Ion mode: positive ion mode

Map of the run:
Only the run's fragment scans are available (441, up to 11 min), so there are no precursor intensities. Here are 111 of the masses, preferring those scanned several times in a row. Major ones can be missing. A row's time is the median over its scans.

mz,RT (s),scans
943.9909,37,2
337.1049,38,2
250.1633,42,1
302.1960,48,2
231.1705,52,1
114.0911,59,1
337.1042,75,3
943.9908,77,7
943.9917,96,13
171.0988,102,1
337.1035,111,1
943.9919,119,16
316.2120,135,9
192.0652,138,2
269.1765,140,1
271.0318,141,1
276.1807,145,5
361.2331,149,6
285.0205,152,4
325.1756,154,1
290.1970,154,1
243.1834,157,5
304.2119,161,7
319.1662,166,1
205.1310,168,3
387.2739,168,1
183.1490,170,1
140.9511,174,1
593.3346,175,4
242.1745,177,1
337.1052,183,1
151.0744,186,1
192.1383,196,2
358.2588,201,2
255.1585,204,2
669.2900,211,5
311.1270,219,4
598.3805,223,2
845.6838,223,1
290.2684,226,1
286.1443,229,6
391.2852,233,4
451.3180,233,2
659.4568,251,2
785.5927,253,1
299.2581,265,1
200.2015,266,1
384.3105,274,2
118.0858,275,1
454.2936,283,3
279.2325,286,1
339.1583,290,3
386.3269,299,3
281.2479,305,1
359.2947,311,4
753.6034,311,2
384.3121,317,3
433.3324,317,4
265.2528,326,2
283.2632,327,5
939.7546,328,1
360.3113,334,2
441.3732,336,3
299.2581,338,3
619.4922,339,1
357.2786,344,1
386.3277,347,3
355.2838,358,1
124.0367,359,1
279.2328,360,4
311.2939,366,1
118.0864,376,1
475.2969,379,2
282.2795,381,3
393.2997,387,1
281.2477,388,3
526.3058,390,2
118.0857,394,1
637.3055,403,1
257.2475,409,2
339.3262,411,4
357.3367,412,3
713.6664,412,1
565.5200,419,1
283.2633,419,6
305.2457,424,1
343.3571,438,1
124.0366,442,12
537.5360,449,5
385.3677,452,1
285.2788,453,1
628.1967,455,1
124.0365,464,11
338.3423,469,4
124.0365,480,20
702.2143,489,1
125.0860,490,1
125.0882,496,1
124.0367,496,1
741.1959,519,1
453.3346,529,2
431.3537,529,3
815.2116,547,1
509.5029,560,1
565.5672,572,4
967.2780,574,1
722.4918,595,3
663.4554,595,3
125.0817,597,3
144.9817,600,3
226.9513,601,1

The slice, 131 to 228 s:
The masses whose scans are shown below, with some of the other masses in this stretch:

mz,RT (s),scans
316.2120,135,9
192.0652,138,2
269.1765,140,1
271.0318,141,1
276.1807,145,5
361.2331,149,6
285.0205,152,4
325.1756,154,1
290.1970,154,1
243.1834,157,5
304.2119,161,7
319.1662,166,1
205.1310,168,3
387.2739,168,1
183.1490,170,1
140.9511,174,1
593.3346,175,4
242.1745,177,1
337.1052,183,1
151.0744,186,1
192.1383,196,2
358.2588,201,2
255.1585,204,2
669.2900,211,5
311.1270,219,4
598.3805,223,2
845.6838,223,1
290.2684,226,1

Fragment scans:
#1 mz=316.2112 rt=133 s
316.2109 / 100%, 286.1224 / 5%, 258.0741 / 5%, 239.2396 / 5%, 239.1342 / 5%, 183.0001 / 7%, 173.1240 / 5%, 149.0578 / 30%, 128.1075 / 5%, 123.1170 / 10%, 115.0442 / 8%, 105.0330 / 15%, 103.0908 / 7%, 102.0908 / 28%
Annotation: The ion is C16H30NO5+. This scan alone may not settle the call.

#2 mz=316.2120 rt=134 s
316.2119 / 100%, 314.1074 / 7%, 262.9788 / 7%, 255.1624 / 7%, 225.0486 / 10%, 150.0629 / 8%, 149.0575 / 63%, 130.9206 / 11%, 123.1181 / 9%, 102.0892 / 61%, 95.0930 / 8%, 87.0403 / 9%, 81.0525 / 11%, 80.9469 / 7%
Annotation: The ion is C16H30NO5+. This scan alone may not settle the call.

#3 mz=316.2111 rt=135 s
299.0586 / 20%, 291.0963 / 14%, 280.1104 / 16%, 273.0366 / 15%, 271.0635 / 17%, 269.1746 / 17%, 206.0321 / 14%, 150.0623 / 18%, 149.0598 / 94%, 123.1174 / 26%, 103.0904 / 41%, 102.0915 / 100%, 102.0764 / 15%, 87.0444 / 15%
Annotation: Low-mass fragments fit 123.1174 C9H15+, 87.0444 C4H7O2+. No formula scored well. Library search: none.

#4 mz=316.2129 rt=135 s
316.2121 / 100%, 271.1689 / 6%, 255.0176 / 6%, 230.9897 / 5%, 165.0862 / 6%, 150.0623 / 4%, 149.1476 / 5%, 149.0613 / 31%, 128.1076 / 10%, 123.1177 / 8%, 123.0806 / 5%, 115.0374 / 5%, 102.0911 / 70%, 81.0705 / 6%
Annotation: Ion C16H30NO5+, likely [M+H]+ of C16H29NO5; structure open. This scan alone may not settle the call. Confidence 0.77.
Possible structures for C16H29NO5 [M+H]+ (probability):
  COC(=O)CCC(=O)OCCN1C(C)(C)CC(O)CC1(C)C 0.09
  CC1(C)CC(OC(=O)CCCC(=O)O)CC(C)(C)N1CCO (in silico) 0.03
  not listed 0.88
Annotated peaks:
  81.0705 = C6H9+
  102.0911 = C5H12NO+
  123.0806 = C8H11O+
  123.1177 = C9H15+
  128.1076 = C7H14NO+
  316.2121 = C16H30NO5+ precursor

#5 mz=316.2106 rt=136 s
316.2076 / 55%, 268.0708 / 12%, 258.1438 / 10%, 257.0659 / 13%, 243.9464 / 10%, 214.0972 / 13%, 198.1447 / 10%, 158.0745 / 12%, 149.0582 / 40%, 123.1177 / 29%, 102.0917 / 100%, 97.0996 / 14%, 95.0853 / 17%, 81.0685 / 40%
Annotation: Low-mass fragments fit 123.1177 C9H15+, 102.0917 C5H12NO+, 95.0853 C7H11+. No formula scored well. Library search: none.

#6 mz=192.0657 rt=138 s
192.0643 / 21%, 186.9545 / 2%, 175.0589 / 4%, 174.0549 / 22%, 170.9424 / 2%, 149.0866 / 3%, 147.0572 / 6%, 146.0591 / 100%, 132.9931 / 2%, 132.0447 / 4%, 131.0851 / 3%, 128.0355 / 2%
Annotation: [M+H]+ of C10H9NO3; best candidate, uncertain: (2-oxo-2,3-dihydro-1H-indol-3-yl)acetic acid, O=C(O)CC1C(O)=Nc2ccccc21. This scan alone may not settle the call. Confidence 0.57.
Possible structures for C10H9NO3 [M+H]+ (probability):
  (2-oxo-2,3-dihydro-1H-indol-3-yl)acetic acid, O=C(O)CC1C(O)=Nc2ccccc21 0.57
  5-hydroxyindole-3-acetic acid, O=C(O)Cc1c[nH]c2ccc(O)cc12 0.04
  not listed 0.39
Annotated peaks:
  146.0591 = C9H8NO+
  174.0549 = C10H8NO2+
  192.0643 = C10H10NO3+ precursor

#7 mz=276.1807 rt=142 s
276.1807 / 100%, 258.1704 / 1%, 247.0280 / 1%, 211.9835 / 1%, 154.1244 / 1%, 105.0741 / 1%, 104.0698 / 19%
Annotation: Tentative composition C13H26NO5+. Confidence 0.64.
Annotated peaks:
  104.0698 = C4H10NO2+
  258.1704 = C13H24NO4+
  276.1807 = C13H26NO5+ precursor

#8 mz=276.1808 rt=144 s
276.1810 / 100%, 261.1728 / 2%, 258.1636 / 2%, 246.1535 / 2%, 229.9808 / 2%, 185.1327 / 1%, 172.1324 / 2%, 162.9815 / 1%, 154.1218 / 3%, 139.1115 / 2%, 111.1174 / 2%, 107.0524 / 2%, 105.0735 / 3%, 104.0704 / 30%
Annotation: Tentative composition C13H26NO5+. This scan alone may not settle the call. Confidence 0.77.
Annotated peaks:
  104.0704 = C4H10NO2+
  111.1174 = C8H15+
  139.1115 = C9H15O+
  154.1218 = C9H16NO+
  172.1324 = C9H18NO2+
  276.1810 = C13H26NO5+ precursor

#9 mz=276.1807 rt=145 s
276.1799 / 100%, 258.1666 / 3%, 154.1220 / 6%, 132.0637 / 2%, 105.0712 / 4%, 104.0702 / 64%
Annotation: Tentative composition C13H26NO5+. This scan alone may not settle the call. Confidence 0.77.
Annotated peaks:
  104.0702 = C4H10NO2+
  154.1220 = C9H16NO+
  276.1799 = C13H26NO5+ precursor

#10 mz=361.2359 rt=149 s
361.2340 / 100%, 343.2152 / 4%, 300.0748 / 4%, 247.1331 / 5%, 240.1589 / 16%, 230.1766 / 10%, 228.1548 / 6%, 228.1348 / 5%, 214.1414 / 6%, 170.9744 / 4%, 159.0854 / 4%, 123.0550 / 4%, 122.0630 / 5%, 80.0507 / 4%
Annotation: No formula scored well. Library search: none.

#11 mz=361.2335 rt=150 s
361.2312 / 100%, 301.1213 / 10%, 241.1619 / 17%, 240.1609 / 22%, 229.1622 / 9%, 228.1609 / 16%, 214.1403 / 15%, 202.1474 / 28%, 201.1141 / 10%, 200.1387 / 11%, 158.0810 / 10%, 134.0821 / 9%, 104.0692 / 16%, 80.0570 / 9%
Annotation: No formula scored well. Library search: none.

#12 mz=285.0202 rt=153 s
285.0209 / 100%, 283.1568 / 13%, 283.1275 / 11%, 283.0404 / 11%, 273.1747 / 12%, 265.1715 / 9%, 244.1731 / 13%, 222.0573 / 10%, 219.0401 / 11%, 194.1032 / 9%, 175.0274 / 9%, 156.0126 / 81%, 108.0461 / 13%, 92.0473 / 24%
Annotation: The ion is C10H10ClN4O2S+.

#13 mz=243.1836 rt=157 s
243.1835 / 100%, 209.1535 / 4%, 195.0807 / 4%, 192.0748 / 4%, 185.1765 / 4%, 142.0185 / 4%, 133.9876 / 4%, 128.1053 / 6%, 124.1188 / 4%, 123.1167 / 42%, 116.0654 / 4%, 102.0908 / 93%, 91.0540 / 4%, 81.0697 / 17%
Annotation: Low-mass fragments fit 123.1167 C9H15+, 81.0697 C6H9+. No formula scored well. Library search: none.

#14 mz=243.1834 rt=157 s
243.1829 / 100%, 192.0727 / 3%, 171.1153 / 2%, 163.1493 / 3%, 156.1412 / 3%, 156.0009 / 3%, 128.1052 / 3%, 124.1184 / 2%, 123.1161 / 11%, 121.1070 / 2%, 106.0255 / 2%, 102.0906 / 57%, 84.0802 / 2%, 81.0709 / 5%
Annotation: Low-mass fragments fit 123.1161 C9H15+, 81.0709 C6H9+. No formula scored well. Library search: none.

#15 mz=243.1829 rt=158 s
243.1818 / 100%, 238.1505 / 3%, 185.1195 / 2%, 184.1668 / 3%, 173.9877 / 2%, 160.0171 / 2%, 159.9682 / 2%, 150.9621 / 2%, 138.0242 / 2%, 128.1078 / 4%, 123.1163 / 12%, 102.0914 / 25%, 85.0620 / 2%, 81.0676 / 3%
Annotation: Low-mass fragments fit 128.1078 C7H14NO+, 123.1163 C9H15+. No formula scored well. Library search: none.

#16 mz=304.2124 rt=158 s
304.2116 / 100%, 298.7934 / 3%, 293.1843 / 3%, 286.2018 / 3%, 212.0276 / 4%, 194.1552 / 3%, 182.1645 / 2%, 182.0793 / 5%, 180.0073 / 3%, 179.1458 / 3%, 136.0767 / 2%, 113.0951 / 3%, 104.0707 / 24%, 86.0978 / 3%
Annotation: Tentative composition C15H30NO5+. This scan alone may not settle the call.

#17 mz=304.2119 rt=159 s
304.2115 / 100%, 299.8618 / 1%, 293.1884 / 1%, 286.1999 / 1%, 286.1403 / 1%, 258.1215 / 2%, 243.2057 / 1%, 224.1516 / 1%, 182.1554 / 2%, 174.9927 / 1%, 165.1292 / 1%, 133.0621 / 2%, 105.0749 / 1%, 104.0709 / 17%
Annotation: Ion C15H30NO5+, likely [M+H]+ of C15H29NO5; structure open. Confidence 0.74.
Possible structures for C15H29NO5 [M+H]+ (probability):
  CCCCCC=CCOCC[N+](CO)(CO)C(C)C(=O)[O-] 0.09
  CCCCCCC=COCC[N+](CO)(CO)C(C)C(=O)[O-] 0.08
  CCCCC=CCCOCC[N+](CO)(CO)C(C)C(=O)[O-] 0.07
  CCCC=CCCCOCC[N+](CO)(CO)C(C)C(=O)[O-] 0.06
  CC=CCCCCCOCC[N+](CO)(CO)C(C)C(=O)[O-] 0.04
  not listed 0.66
Annotated peaks:
  104.0709 = C4H10NO2+
  286.1999 = C15H28NO4+
  304.2115 = C15H30NO5+ precursor

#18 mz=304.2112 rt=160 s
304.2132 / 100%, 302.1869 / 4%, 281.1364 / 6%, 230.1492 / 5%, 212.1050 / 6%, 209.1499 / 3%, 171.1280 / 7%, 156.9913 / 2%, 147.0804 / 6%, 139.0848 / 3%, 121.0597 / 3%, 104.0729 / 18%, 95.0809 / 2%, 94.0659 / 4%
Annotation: Tentative composition C15H30NO5+. This scan alone may not settle the call.

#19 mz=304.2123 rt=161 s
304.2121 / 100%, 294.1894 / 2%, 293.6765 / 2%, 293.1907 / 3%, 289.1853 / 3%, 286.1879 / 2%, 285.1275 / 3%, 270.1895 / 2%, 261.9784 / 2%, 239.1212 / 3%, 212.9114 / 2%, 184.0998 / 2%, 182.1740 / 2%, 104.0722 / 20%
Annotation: Tentative composition C15H30NO5+. This scan alone may not settle the call.

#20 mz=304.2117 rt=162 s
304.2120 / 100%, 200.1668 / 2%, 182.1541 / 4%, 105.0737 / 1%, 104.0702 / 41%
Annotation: Tentative composition C15H30NO5+. Confidence 0.67.
Annotated peaks:
  104.0702 = C4H10NO2+
  182.1541 = C11H20NO+
  304.2120 = C15H30NO5+ precursor

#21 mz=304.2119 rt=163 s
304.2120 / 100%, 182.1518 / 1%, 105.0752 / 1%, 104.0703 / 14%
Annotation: Tentative composition C15H30NO5+. This scan alone may not settle the call. Confidence 0.73.
Possible structures for C15H29NO5 [M+H]+ (probability):
  CCCCCC=CCOCC[N+](CO)(CO)C(C)C(=O)[O-] 0.06
  CCCCCCC=COCC[N+](CO)(CO)C(C)C(=O)[O-] 0.05
  CCCCC=CCCOCC[N+](CO)(CO)C(C)C(=O)[O-] 0.04
  CCCC=CCCCOCC[N+](CO)(CO)C(C)C(=O)[O-] 0.04
  CC=CCCCCCOCC[N+](CO)(CO)C(C)C(=O)[O-] 0.03
  not listed 0.78
Annotated peaks:
  104.0703 = C4H10NO2+
  304.2120 = C15H30NO5+ precursor

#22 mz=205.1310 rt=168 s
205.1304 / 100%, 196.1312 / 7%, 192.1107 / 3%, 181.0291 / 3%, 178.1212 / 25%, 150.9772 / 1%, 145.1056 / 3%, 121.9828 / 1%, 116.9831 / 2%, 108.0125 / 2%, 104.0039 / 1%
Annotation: The ion is C10H18N2NaO+. This scan alone may not settle the call. Confidence 0.92.
Annotated peaks:
  178.1212 = C9H17NNaO+
  205.1304 = C10H18N2NaO+ precursor

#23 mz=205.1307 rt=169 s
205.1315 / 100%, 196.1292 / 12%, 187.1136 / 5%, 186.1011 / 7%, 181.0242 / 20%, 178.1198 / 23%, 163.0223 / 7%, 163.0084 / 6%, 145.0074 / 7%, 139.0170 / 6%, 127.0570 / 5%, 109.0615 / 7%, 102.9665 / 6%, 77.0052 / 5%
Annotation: The ion is C10H18N2NaO+. This scan alone may not settle the call.

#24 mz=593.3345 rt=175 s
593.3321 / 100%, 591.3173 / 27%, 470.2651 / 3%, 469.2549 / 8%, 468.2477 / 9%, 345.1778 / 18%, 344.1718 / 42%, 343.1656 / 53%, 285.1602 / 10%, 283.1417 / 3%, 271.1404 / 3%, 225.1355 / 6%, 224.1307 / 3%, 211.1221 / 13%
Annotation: Ion C33H45N4O6+, likely [M+H]+ of C33H44N4O6; structure open. Confidence 0.83.
Possible structures for C33H44N4O6 [M+H]+ (probability):
  CCC1=C(C)C(=O)NC1CC1=NC(=Cc2[nH]c(CC3NC(=O)C(CC)C3C)c(C)c2CCC(=O)O)C(CCC(=O)O)=C1C (in silico) 0.12
  CCC=C(C)C(Cc1[nH]c(C=C2N=C(CC3NC(=O)C(C)=C3CC)C(C)=C2CCC(=O)O)c(CCC(=O)O)c1C)NC=O 0.04
  not listed 0.84
Annotated peaks:
  211.1221 = C14H15N2+
  271.1404 = C11H19N4O4+
  285.1602 = C17H21N2O2+
  343.1656 = C19H23N2O4+
  344.1718 = C19H24N2O4+•
  468.2477 = C26H34N3O5+
  469.2549 = C28H37O6+
  470.2651 = C26H36N3O5+
  593.3321 = C33H45N4O6+ precursor

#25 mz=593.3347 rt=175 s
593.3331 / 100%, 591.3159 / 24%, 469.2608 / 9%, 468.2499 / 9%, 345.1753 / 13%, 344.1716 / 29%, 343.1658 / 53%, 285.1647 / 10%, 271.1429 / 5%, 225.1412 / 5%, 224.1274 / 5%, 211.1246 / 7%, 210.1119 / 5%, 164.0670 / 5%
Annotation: Ion C33H45N4O6+, likely [M+H]+ of C33H44N4O6; structure open. Confidence 0.82.
Possible structures for C33H44N4O6 [M+H]+ (probability):
  CCC1=C(C)C(=O)NC1CC1=NC(=Cc2[nH]c(CC3NC(=O)C(CC)C3C)c(C)c2CCC(=O)O)C(CCC(=O)O)=C1C (in silico) 0.12
  CCC=C(C)C(Cc1[nH]c(C=C2N=C(CC3NC(=O)C(C)=C3CC)C(C)=C2CCC(=O)O)c(CCC(=O)O)c1C)NC=O 0.04
  not listed 0.84
Annotated peaks:
  164.0670 = C4H10N3O4+
  210.1119 = C11H16NO3+
  224.1274 = C12H18NO3+
  271.1429 = C16H19N2O2+
  285.1647 = C22H21+
  343.1658 = C19H23N2O4+
  344.1716 = C19H24N2O4+•
  593.3331 = C33H45N4O6+ precursor

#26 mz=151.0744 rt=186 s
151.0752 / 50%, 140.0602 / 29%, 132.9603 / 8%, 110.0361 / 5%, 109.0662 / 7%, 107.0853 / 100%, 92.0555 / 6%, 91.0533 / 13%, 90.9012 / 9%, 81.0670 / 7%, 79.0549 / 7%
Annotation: Ion C9H11O2+, likely [M+H]+ of C9H10O2; structure open. Confidence 0.91.
Possible structures for C9H10O2 [M+H]+ (probability):
  Hydrocinnamic acid, O=C(O)CCc1ccccc1 0.14
  not listed 0.86
Annotated peaks:
  79.0549 = C6H7+
  91.0533 = C7H7+
  107.0853 = C8H11+
  151.0752 = C9H11O2+ precursor

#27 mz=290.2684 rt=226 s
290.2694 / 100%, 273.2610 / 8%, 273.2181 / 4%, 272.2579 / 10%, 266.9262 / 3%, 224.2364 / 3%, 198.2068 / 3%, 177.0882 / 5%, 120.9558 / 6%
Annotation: Tentative composition C16H36NO3+.

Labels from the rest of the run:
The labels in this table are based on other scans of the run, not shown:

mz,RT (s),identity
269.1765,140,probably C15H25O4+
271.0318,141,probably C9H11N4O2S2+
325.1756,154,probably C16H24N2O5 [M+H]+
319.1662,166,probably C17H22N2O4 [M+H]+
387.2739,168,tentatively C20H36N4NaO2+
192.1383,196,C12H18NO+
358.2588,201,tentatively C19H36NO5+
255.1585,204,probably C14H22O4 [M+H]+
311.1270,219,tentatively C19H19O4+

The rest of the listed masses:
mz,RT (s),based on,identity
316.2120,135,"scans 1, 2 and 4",probably C16H29NO5 [M+H]+
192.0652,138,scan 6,"tentatively (2-oxo-2,3-dihydro-1H-indol-3-yl)acetic acid, C10H9NO3 [M+H]+"
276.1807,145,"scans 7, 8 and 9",tentatively C13H26NO5+
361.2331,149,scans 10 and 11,not assigned
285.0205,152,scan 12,probably C10H10ClN4O2S+
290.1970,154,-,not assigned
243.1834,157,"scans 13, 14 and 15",not assigned
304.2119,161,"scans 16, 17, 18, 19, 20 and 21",probably C15H29NO5 [M+H]+
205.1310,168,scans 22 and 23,probably C10H18N2NaO+
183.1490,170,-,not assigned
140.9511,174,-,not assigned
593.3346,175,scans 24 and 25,probably C33H44N4O6 [M+H]+
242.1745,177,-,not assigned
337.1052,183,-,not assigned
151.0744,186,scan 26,probably C9H10O2 [M+H]+
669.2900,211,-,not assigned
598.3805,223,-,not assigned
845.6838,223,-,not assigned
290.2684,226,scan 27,tentatively C16H36NO3+